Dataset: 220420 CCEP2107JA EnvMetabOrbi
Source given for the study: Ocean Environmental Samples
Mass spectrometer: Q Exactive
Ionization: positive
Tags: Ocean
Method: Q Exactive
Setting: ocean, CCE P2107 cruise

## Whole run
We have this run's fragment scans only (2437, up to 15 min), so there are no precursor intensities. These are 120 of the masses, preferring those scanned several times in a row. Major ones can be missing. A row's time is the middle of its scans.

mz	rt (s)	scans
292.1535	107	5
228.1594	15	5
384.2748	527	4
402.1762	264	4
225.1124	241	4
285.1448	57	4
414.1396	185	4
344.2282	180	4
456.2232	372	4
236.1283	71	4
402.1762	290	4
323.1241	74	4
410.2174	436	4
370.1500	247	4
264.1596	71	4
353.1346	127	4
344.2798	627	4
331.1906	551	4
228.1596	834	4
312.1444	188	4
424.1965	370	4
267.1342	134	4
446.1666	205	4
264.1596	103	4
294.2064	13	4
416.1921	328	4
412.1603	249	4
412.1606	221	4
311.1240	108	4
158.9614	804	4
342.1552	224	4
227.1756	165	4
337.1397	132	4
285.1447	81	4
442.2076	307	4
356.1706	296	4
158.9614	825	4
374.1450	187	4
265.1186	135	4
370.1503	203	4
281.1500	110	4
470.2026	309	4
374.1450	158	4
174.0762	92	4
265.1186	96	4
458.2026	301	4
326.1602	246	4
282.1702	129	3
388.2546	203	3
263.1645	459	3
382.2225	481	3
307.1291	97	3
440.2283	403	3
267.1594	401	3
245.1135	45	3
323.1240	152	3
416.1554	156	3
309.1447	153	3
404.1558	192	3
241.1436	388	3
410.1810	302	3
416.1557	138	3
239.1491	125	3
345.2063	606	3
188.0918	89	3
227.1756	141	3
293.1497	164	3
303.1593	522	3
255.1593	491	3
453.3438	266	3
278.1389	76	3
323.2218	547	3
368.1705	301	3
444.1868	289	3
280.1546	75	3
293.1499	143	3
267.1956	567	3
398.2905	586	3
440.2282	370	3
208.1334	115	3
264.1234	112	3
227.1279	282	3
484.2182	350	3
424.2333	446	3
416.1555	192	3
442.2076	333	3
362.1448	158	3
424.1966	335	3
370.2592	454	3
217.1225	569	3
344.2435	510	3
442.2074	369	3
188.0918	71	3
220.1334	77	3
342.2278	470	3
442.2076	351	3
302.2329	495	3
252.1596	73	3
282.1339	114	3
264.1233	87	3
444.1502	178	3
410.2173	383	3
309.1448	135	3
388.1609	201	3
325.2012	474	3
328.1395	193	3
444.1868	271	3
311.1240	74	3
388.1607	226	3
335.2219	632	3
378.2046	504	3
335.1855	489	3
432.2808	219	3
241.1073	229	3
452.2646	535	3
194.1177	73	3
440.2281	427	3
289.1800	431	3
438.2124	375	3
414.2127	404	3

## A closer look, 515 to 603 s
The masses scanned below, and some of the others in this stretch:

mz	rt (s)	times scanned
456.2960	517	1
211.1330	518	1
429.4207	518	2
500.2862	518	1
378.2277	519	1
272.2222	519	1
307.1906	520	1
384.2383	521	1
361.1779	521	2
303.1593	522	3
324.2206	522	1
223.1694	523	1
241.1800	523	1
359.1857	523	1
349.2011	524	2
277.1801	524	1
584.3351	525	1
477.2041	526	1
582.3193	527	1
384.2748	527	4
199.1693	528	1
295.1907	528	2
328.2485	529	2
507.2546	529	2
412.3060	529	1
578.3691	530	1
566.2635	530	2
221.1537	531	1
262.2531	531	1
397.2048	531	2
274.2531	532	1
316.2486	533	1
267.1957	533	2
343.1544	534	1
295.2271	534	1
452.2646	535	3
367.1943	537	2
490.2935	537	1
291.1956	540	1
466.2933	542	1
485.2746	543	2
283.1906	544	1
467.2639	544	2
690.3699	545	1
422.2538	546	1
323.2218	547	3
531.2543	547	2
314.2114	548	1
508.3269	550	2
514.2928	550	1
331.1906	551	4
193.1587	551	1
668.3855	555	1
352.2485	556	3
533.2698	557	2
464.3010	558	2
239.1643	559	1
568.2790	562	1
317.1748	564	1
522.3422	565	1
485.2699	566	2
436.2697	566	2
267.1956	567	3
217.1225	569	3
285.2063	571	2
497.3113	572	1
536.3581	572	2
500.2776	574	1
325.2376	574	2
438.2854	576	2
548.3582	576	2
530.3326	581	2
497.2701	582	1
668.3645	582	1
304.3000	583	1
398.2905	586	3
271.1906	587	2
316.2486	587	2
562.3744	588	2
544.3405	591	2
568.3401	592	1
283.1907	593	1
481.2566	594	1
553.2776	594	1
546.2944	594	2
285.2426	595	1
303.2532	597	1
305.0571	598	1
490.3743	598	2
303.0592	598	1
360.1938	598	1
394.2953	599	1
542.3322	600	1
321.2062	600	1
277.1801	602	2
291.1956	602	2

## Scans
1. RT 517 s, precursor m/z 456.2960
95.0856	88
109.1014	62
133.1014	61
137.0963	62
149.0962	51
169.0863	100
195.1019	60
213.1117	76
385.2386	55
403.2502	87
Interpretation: C24H42NO7+; most likely C24H38O7 as [M+NH4]+. No structure assigned. Estimated probability 0.98.
Peak formulas, by exact mass: 385.2386: C24H33O4+; 213.1117: C11H17O4+; 195.1019: C11H15O3+; 169.0863: C9H13O3+; 149.0962: C10H13O+; 137.0963: C9H13O+; 109.1014: C8H13+; 95.0856: C7H11+

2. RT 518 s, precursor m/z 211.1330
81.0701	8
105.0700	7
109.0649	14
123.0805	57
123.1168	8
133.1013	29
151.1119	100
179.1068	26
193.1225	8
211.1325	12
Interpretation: C12H19O3+; most likely C12H18O3 as [M+H]+. No structure assigned. Estimated probability 0.88.
Peak formulas, by exact mass: 211.1325: C12H19O3+ precursor; 193.1225: C12H17O2+ loss of H2O; 179.1068: C11H15O2+ loss of CH4O; 151.1119: C10H15O+ loss of C2H4O2; 123.1168: C9H15+ loss of C3H4O3; 123.0805: C8H11O+ loss of C4H8O2; 109.0649: C7H9O+; 105.0700: C8H9+; 81.0701: C6H9+
Ranked candidates for C12H18O3 [M+H]+: Jasmonic acid, CCC=CCC1C(=O)CCC1CC(=O)O 0.21; CCCc1oc(CCC(=O)O)c(C)c1C (in silico) 0.09; something else 0.70

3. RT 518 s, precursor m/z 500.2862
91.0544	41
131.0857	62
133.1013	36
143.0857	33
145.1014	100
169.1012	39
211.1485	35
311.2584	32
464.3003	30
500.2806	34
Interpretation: C25H42NO9+; most likely C25H38O9 as [M+NH4]+. No structure assigned. Estimated probability 0.99.
Peak formulas, by exact mass: 500.2806: C25H42NO9+ precursor; 311.2584: C19H35O3+; 211.1485: C16H19+; 169.1012: C13H13+; 143.0857: C11H11+; 131.0857: C10H11+; 91.0544: C7H7+

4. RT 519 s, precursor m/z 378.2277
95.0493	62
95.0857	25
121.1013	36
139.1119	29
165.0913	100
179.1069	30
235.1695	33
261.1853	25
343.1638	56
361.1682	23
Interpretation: The ion is C21H32NO5+. Estimated probability 0.91.
Peak formulas, by exact mass: 261.1853: C17H25O2+; 235.1695: C15H23O2+; 179.1069: C11H15O2+; 165.0913: C10H13O2+; 139.1119: C9H15O+; 95.0857: C7H11+; 95.0493: C6H7O+

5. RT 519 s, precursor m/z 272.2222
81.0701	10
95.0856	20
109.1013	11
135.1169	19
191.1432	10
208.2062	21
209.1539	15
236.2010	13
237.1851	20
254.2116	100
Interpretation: C15H30NO3+; most likely C15H29NO3 as [M+H]+. No structure assigned. Estimated probability 0.96.
Peak formulas, by exact mass: 254.2116: C15H28NO2+ loss of H2O; 237.1851: C15H25O2+ loss of H2O + NH3; 236.2010: C15H26NO+ loss of 2 H2O; 209.1539: C13H21O2+; 208.2062: C14H26N+ loss of CH2O2 + H2O; 191.1432: C13H19O+; 135.1169: C10H15+; 109.1013: C8H13+; 95.0856: C7H11+; 81.0701: C6H9+
Ranked candidates for C15H29NO3 [M+H]+: 15-amino-15-oxopentadecanoic acid, NC(=O)CCCCCCCCCCCCCC(=O)O (in silico) 0.16; something else 0.84

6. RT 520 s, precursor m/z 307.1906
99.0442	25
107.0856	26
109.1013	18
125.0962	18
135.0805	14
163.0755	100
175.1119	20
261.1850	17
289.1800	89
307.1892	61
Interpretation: The ion is C18H27O4+. Estimated probability 1.00.
Peak formulas, by exact mass: 307.1892: C18H27O4+ precursor; 289.1800: C18H25O3+ loss of H2O; 261.1850: C17H25O2+ loss of CH2O2; 175.1119: C12H15O+; 163.0755: C10H11O2+; 135.0805: C9H11O+; 125.0962: C8H13O+; 109.1013: C8H13+; 107.0856: C8H11+; 99.0442: C5H7O2+

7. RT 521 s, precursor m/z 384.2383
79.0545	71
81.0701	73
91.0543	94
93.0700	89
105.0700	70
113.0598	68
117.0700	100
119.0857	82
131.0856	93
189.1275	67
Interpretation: C20H34NO6+; most likely C20H30O6 as [M+NH4]+. No structure assigned. Estimated probability 0.98.
Peak formulas, by exact mass: 189.1275: C13H17O+; 131.0856: C10H11+; 119.0857: C9H11+; 117.0700: C9H9+; 113.0598: C6H9O2+; 105.0700: C8H9+; 93.0700: C7H9+; 91.0543: C7H7+; 81.0701: C6H9+; 79.0545: C6H7+

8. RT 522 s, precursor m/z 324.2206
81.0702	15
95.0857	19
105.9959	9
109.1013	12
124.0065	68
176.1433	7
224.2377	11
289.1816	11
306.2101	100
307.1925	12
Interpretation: C15H34NO4S+; most likely C15H33NO4S as [M+H]+. No structure assigned. Estimated probability 0.95.
Peak formulas, by exact mass: 306.2101: C15H32NO3S+ loss of H2O; 224.2377: C15H30N+; 176.1433: C12H18N+; 124.0065: C2H6NO3S+; 109.1013: C8H13+; 105.9959: C2H4NO2S+; 95.0857: C7H11+; 81.0702: C6H9+
Ranked candidates for C15H33NO4S [M+H]+: CCCCCCCCCCCCC(O)C(N)CS(=O)(=O)O (in silico) 0.13; CC(C)CCCCCCCCCC(O)C(N)CS(=O)(=O)O (in silico) 0.03; something else 0.84

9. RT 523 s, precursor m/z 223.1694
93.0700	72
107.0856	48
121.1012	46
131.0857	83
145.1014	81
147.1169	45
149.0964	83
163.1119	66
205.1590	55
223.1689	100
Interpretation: The ion is C14H23O2+. Estimated probability 1.00.
Peak formulas, by exact mass: 223.1689: C14H23O2+ precursor; 205.1590: C14H21O+ loss of H2O; 163.1119: C11H15O+ loss of C3H8O; 149.0964: C10H13O+ loss of C4H10O; 147.1169: C11H15+ loss of C3H8O2; 107.0856: C8H11+; 93.0700: C7H9+

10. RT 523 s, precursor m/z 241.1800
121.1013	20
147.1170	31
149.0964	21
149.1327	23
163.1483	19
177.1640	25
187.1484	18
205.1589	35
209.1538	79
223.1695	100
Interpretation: Level 3: related to FA 18:2;O, with -C4H8 (-56.0626 Da). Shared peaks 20, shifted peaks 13. Formula C14H24O3, [M+H]+. The scaffold is a hypothesis.
Peak formulas, by exact mass: 223.1695: C14H23O2+ loss of H2O; 209.1538: C13H21O2+ loss of CH4O; 205.1589: C14H21O+ loss of 2 H2O; 187.1484: C14H19+ loss of 3 H2O; 177.1640: C13H21+ loss of CH2O2 + H2O; 163.1483: C12H19+ loss of C2H6O3; 149.1327: C11H17+ loss of C3H8O3; 147.1170: C11H15+

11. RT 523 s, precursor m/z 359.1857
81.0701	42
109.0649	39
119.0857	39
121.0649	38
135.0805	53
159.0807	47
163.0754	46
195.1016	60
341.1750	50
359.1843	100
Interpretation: The ion is C21H27O5+. Estimated probability 1.00.
Peak formulas, by exact mass: 359.1843: C21H27O5+ precursor; 341.1750: C21H25O4+ loss of H2O; 195.1016: C11H15O3+; 163.0754: C10H11O2+; 159.0807: C11H11O+; 135.0805: C9H11O+; 121.0649: C8H9O+; 119.0857: C9H11+; 109.0649: C7H9O+; 81.0701: C6H9+

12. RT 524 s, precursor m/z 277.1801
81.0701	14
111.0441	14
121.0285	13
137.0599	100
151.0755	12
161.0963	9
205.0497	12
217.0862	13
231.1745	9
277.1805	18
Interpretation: The ion is C17H25O3+. Estimated probability 1.00.
Peak formulas, by exact mass: 277.1805: C17H25O3+ precursor; 231.1745: C16H23O+ loss of CH2O2; 161.0963: C11H13O+; 151.0755: C9H11O2+; 137.0599: C8H9O2+; 121.0285: C7H5O2+; 111.0441: C6H7O2+; 81.0701: C6H9+

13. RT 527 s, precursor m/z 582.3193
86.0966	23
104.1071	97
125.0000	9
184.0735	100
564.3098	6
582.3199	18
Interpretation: Tentative composition C30H49NO8P+. Estimated probability 0.76.
Peak formulas, by exact mass: 582.3199: C30H49NO8P+ precursor; 564.3098: C30H47NO7P+ loss of H2O; 184.0735: C5H15NO4P+; 125.0000: C2H6O4P+; 104.1071: C5H14NO+; 86.0966: C5H12N+

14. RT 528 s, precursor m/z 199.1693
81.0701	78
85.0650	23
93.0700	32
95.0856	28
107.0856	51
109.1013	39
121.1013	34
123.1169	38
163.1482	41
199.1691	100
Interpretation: The ion is C12H23O2+. Estimated probability 1.00.
Peak formulas, by exact mass: 199.1691: C12H23O2+ precursor; 163.1482: C12H19+ loss of 2 H2O; 123.1169: C9H15+ loss of C3H8O2; 109.1013: C8H13+ loss of C4H10O2; 107.0856: C8H11+; 95.0856: C7H11+; 93.0700: C7H9+; 85.0650: C5H9O+; 81.0701: C6H9+

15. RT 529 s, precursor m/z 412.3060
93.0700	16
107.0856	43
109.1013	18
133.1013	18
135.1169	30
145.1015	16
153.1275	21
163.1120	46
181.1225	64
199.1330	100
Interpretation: The ion is C23H42NO5+. Estimated probability 0.98.
Peak formulas, by exact mass: 199.1330: C11H19O3+; 181.1225: C11H17O2+; 163.1120: C11H15O+; 153.1275: C10H17O+; 135.1169: C10H15+; 109.1013: C8H13+; 107.0856: C8H11+; 93.0700: C7H9+

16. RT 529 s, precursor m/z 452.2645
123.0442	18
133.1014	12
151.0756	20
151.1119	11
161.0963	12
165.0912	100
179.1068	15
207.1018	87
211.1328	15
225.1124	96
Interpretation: C24H38NO7+; most likely C24H34O7 as [M+NH4]+. No structure assigned. Estimated probability 0.94.
Peak formulas, by exact mass: 225.1124: C12H17O4+; 211.1328: C12H19O3+; 207.1018: C12H15O3+; 179.1068: C11H15O2+; 165.0912: C10H13O2+; 161.0963: C11H13O+; 151.1119: C10H15O+; 151.0756: C9H11O2+; 123.0442: C7H7O2+

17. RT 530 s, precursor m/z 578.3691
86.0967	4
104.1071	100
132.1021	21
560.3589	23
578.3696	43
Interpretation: Tentative composition C32H52NO8+. Estimated probability 0.52.
Peak formulas, by exact mass: 578.3696: C32H52NO8+ precursor; 560.3589: C32H50NO7+ loss of H2O; 132.1021: C6H14NO2+; 104.1071: C5H14NO+; 86.0967: C5H12N+

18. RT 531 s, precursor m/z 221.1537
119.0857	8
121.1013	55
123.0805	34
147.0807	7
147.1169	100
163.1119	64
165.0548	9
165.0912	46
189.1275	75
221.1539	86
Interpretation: The ion is C14H21O2+. Estimated probability 1.00.
Peak formulas, by exact mass: 221.1539: C14H21O2+ precursor; 189.1275: C13H17O+ loss of CH4O; 165.0912: C10H13O2+ loss of C4H8; 163.1119: C11H15O+ loss of C3H6O; 147.1169: C11H15+ loss of C3H6O2; 147.0807: C10H11O+ loss of C4H10O; 123.0805: C8H11O+ loss of C6H10O; 119.0857: C9H11+

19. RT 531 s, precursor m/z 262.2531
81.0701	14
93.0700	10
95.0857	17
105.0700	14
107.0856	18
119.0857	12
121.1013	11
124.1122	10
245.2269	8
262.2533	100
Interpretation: The ion is C18H32N+. Estimated probability 1.00.
Peak formulas, by exact mass: 262.2533: C18H32N+ precursor; 245.2269: C18H29+ loss of NH3; 124.1122: C8H14N+; 119.0857: C9H11+; 107.0856: C8H11+; 105.0700: C8H9+; 95.0857: C7H11+; 93.0700: C7H9+; 81.0701: C6H9+

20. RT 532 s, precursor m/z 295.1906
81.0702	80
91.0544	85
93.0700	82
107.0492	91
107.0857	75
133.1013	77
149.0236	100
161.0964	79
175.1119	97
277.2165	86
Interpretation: The ion is C17H27O4+. Estimated probability 1.00.
Peak formulas, by exact mass: 175.1119: C12H15O+; 161.0964: C11H13O+; 149.0236: C8H5O3+; 107.0857: C8H11+; 107.0492: C7H7O+; 93.0700: C7H9+; 91.0544: C7H7+; 81.0702: C6H9+

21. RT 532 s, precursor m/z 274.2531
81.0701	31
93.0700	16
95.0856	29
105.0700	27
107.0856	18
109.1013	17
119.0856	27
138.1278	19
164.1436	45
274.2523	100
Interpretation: C19H32N+; most likely C19H31N as [M+H]+. No structure assigned. Estimated probability 0.75.
Peak formulas, by exact mass: 274.2523: C19H32N+ precursor; 164.1436: C11H18N+; 138.1278: C9H16N+; 119.0856: C9H11+; 109.1013: C8H13+; 107.0856: C8H11+; 105.0700: C8H9+; 95.0856: C7H11+; 93.0700: C7H9+; 81.0701: C6H9+

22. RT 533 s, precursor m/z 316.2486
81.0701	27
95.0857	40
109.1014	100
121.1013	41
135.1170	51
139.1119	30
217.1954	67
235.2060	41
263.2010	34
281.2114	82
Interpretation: C17H34NO4+; most likely C17H30O4 as [M+NH4]+. No structure assigned. Estimated probability 0.97.
Peak formulas, by exact mass: 281.2114: C17H29O3+ loss of H2O + NH3; 263.2010: C17H27O2+ loss of 2 H2O + NH3; 235.2060: C16H27O+; 217.1954: C16H25+; 139.1119: C9H15O+; 135.1170: C10H15+; 109.1014: C8H13+; 95.0857: C7H11+; 81.0701: C6H9+

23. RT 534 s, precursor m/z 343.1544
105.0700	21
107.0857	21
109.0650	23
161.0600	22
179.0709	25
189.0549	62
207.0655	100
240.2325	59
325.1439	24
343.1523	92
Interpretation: The ion is C20H23O5+. Estimated probability 0.99.
Peak formulas, by exact mass: 343.1523: C20H23O5+ precursor; 325.1439: C20H21O4+ loss of H2O; 207.0655: C11H11O4+; 189.0549: C11H9O3+; 179.0709: C10H11O3+; 161.0600: C10H9O2+; 109.0650: C7H9O+; 107.0857: C8H11+; 105.0700: C8H9+

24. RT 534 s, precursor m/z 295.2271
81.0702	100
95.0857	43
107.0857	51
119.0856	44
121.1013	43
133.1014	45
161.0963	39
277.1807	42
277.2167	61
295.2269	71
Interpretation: The ion is C18H31O3+. Estimated probability 1.00.
Peak formulas, by exact mass: 295.2269: C18H31O3+ precursor; 277.2167: C18H29O2+ loss of H2O; 161.0963: C11H13O+; 119.0856: C9H11+; 107.0857: C8H11+; 95.0857: C7H11+; 81.0702: C6H9+

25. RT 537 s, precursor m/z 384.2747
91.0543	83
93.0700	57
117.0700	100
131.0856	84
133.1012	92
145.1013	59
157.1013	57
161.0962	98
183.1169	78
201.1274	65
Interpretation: The ion is C21H38NO5+. Estimated probability 0.99.
Peak formulas, by exact mass: 201.1274: C14H17O+; 183.1169: C14H15+; 161.0962: C11H13O+; 157.1013: C12H13+; 131.0856: C10H11+; 117.0700: C9H9+; 93.0700: C7H9+; 91.0543: C7H7+

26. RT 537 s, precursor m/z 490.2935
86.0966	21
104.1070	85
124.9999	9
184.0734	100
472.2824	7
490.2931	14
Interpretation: Level 3: LPC 16:3 | C24H44NO7P | [M+H]+.
Peak formulas, by exact mass: 490.2931: C24H45NO7P+ precursor; 472.2824: C24H43NO6P+ loss of H2O; 184.0734: C5H15NO4P+; 124.9999: C2H6O4P+; 104.1070: C5H14NO+; 86.0966: C5H12N+

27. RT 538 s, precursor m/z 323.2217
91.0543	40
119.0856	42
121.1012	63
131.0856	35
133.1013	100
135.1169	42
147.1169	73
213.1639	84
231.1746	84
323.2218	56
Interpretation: The ion is C19H31O4+. Estimated probability 1.00.
Peak formulas, by exact mass: 323.2218: C19H31O4+ precursor; 231.1746: C16H23O+ loss of C3H8O3; 213.1639: C16H21+; 147.1169: C11H15+; 135.1169: C10H15+; 131.0856: C10H11+; 119.0856: C9H11+; 91.0543: C7H7+

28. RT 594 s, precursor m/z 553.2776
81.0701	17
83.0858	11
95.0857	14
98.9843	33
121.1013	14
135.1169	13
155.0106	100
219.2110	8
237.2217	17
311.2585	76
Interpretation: Tentatively the lipid LPI 16:1 (C25H47O12P, [M+H-H2O]+). Estimated probability 0.68.
Peak formulas, by exact mass: 311.2585: C19H35O3+; 237.2217: C16H29O+; 219.2110: C16H27+; 155.0106: C3H8O5P+; 135.1169: C10H15+; 98.9843: H4O4P+; 95.0857: C7H11+; 83.0858: C6H11+; 81.0701: C6H9+

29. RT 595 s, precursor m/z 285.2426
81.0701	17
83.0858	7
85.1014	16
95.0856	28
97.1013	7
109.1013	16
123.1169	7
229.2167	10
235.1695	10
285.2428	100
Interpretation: Tentatively the lipid MG 14:0 (C17H34O4, [M+H-H2O]+). Estimated probability 0.66.
Peak formulas, by exact mass: 285.2428: C17H33O3+ precursor; 229.2167: C14H29O2+ loss of C3H4O; 123.1169: C9H15+; 109.1013: C8H13+; 97.1013: C7H13+; 95.0856: C7H11+; 85.1014: C6H13+; 83.0858: C6H11+; 81.0701: C6H9+

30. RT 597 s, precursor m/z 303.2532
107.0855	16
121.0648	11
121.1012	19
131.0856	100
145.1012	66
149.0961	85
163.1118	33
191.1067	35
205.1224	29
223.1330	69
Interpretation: C17H35O4+; most likely C17H34O4 as [M+H]+. No structure assigned. Estimated probability 0.99.
Peak formulas, by exact mass: 163.1118: C11H15O+; 149.0961: C10H13O+; 131.0856: C10H11+; 121.0648: C8H9O+; 107.0855: C8H11+

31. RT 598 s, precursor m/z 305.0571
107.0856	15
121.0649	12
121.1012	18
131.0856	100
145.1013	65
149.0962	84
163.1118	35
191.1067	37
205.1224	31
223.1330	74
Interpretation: C13H20BrO3+; most likely C13H19BrO3 as [M+H]+. No structure assigned. What was isolated is the M+2 isotope of that ion. Estimated probability 0.71.

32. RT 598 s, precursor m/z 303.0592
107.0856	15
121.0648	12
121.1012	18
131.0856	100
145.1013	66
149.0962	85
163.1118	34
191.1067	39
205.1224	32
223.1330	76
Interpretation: C13H20BrO3+; most likely C13H19BrO3 as [M+H]+. No structure assigned. Estimated probability 0.91.
Peak formulas, by exact mass: 223.1330: C13H19O3+ loss of HBr; 205.1224: C13H17O2+; 191.1067: C12H15O2+; 163.1118: C11H15O+; 149.0962: C10H13O+; 131.0856: C10H11+; 121.0648: C8H9O+; 107.0856: C8H11+

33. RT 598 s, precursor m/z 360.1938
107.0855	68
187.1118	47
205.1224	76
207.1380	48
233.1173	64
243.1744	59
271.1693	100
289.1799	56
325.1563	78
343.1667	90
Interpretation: The ion is C18H31ClNO4+. Estimated probability 0.91.
Peak formulas, by exact mass: 343.1667: C18H28ClO4+ loss of NH3; 325.1563: C18H26ClO3+ loss of H2O + NH3; 243.1744: C17H23O+; 207.1380: C13H19O2+; 187.1118: C13H15O+; 107.0855: C8H11+

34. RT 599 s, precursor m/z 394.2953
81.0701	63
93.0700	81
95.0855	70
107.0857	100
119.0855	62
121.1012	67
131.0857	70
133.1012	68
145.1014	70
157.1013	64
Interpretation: C23H40NO4+; most likely C23H36O4 as [M+NH4]+. No structure assigned. Estimated probability 0.81.
Peak formulas, by exact mass: 157.1013: C12H13+; 131.0857: C10H11+; 119.0855: C9H11+; 107.0857: C8H11+; 95.0855: C7H11+; 93.0700: C7H9+; 81.0701: C6H9+

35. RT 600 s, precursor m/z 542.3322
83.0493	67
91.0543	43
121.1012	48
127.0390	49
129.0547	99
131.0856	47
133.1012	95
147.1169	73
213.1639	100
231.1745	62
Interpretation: C28H48NO9+; most likely C28H44O9 as [M+NH4]+. No structure assigned. Estimated probability 0.90.
Peak formulas, by exact mass: 231.1745: C16H23O+; 213.1639: C16H21+; 147.1169: C11H15+; 131.0856: C10H11+; 129.0547: C6H9O3+; 127.0390: C6H7O3+; 91.0543: C7H7+; 83.0493: C5H7O+

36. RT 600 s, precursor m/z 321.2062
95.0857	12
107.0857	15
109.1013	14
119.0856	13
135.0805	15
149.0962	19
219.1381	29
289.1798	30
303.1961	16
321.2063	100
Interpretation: The ion is C19H29O4+. Estimated probability 1.00.
Peak formulas, by exact mass: 321.2063: C19H29O4+ precursor; 303.1961: C19H27O3+ loss of H2O; 289.1798: C18H25O3+ loss of CH4O; 219.1381: C14H19O2+; 149.0962: C10H13O+; 135.0805: C9H11O+; 119.0856: C9H11+; 109.1013: C8H13+; 107.0857: C8H11+; 95.0857: C7H11+

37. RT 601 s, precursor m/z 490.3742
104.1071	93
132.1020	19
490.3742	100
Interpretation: The ion is C26H52NO7+. Estimated probability 0.99.
Peak formulas, by exact mass: 490.3742: C26H52NO7+ precursor; 132.1020: C6H14NO2+; 104.1071: C5H14NO+

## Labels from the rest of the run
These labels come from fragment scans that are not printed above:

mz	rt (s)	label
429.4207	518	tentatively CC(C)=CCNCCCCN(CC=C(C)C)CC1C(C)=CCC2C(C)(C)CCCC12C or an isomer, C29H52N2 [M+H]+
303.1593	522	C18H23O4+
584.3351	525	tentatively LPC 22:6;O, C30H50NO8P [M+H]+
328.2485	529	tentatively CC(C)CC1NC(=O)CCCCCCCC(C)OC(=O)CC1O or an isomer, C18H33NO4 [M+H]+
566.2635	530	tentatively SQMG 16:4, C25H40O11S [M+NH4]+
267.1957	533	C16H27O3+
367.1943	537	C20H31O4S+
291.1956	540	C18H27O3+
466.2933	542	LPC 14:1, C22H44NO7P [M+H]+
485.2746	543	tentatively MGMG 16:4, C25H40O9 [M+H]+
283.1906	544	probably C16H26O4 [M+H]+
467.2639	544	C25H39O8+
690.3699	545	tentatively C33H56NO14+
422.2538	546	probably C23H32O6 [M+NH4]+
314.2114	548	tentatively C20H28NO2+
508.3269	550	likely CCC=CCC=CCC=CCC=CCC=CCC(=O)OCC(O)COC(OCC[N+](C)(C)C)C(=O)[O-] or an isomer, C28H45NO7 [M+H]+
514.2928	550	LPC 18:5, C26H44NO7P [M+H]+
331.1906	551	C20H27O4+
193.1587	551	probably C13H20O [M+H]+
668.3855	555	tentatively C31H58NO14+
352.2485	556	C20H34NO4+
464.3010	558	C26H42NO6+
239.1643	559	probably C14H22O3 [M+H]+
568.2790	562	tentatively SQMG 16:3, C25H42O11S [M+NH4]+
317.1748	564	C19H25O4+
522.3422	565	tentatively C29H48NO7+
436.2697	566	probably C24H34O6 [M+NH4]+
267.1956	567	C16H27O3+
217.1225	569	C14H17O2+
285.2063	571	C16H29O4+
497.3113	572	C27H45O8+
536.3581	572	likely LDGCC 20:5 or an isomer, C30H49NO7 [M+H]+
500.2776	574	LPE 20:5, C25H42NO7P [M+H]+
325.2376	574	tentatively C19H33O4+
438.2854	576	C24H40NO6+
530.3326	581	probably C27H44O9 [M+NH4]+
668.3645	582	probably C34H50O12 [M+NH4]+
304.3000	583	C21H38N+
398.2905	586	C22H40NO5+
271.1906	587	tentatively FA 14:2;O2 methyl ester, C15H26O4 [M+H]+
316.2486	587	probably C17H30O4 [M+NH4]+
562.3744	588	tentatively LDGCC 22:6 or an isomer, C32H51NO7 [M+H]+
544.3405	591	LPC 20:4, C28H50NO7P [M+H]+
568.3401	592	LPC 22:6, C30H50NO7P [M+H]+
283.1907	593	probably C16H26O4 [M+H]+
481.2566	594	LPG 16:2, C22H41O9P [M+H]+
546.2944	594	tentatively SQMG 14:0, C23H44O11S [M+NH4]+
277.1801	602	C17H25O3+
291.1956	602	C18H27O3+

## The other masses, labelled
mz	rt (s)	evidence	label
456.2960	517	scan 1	probably C24H38O7 [M+NH4]+
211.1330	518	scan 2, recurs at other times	probably C12H18O3 [M+H]+ (perhaps background, or a peak's tail)
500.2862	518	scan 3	probably C25H38O9 [M+NH4]+
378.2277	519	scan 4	C21H32NO5+
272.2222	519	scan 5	probably C15H29NO3 [M+H]+
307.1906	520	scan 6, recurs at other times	C18H27O4+ (perhaps background, or a peak's tail)
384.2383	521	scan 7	probably C20H30O6 [M+NH4]+
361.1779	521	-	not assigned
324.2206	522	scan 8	probably C15H33NO4S [M+H]+
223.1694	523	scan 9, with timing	probably [M+H-H2O]+ of the molecule that gives 241.1800 (C14H24O3)
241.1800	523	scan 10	probably C14H24O3 [M+H]+
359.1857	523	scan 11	C21H27O5+
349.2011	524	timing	probably [M+H-H2O]+ of the molecule that gives 384.2383 (C20H30O6)
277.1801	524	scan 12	C17H25O3+
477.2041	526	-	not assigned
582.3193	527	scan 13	tentatively C30H49NO8P+
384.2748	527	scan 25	C21H38NO5+
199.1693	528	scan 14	C12H23O2+
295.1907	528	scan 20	C17H27O4+
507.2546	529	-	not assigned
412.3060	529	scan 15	C23H42NO5+
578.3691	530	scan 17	tentatively C32H52NO8+
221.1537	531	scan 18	C14H21O2+
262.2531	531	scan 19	C18H32N+
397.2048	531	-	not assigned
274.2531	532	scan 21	probably C19H31N [M+H]+
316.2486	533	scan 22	probably C17H30O4 [M+NH4]+
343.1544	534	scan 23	C20H23O5+
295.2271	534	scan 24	C18H31O3+
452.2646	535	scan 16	probably C24H34O7 [M+NH4]+
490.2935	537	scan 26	LPC 16:3, C24H44NO7P [M+H]+
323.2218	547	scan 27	C19H31O4+
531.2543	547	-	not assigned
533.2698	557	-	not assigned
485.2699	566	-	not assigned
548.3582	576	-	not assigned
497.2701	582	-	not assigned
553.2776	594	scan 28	tentatively LPI 16:1, C25H47O12P [M+H-H2O]+
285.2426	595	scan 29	tentatively MG 14:0, C17H34O4 [M+H-H2O]+
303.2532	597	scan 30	probably C17H34O4 [M+H]+
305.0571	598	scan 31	perhaps an isotope peak of C13H20BrO3+
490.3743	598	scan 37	C26H52NO7+
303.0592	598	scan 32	probably C13H19BrO3 [M+H]+
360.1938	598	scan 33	C18H31ClNO4+
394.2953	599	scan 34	probably C23H36O4 [M+NH4]+
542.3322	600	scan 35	probably C28H44O9 [M+NH4]+
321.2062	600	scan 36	C19H29O4+

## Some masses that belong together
- At 521 s, 2 masses probably come from one molecule, C20H30O6: 384.2383 [M+NH4]+ and 349.2011 [M+H-H2O]+.
- At 523 s, 2 masses probably come from one molecule, C14H24O3: 241.1800 [M+H]+ and 223.1694 [M+H-H2O]+.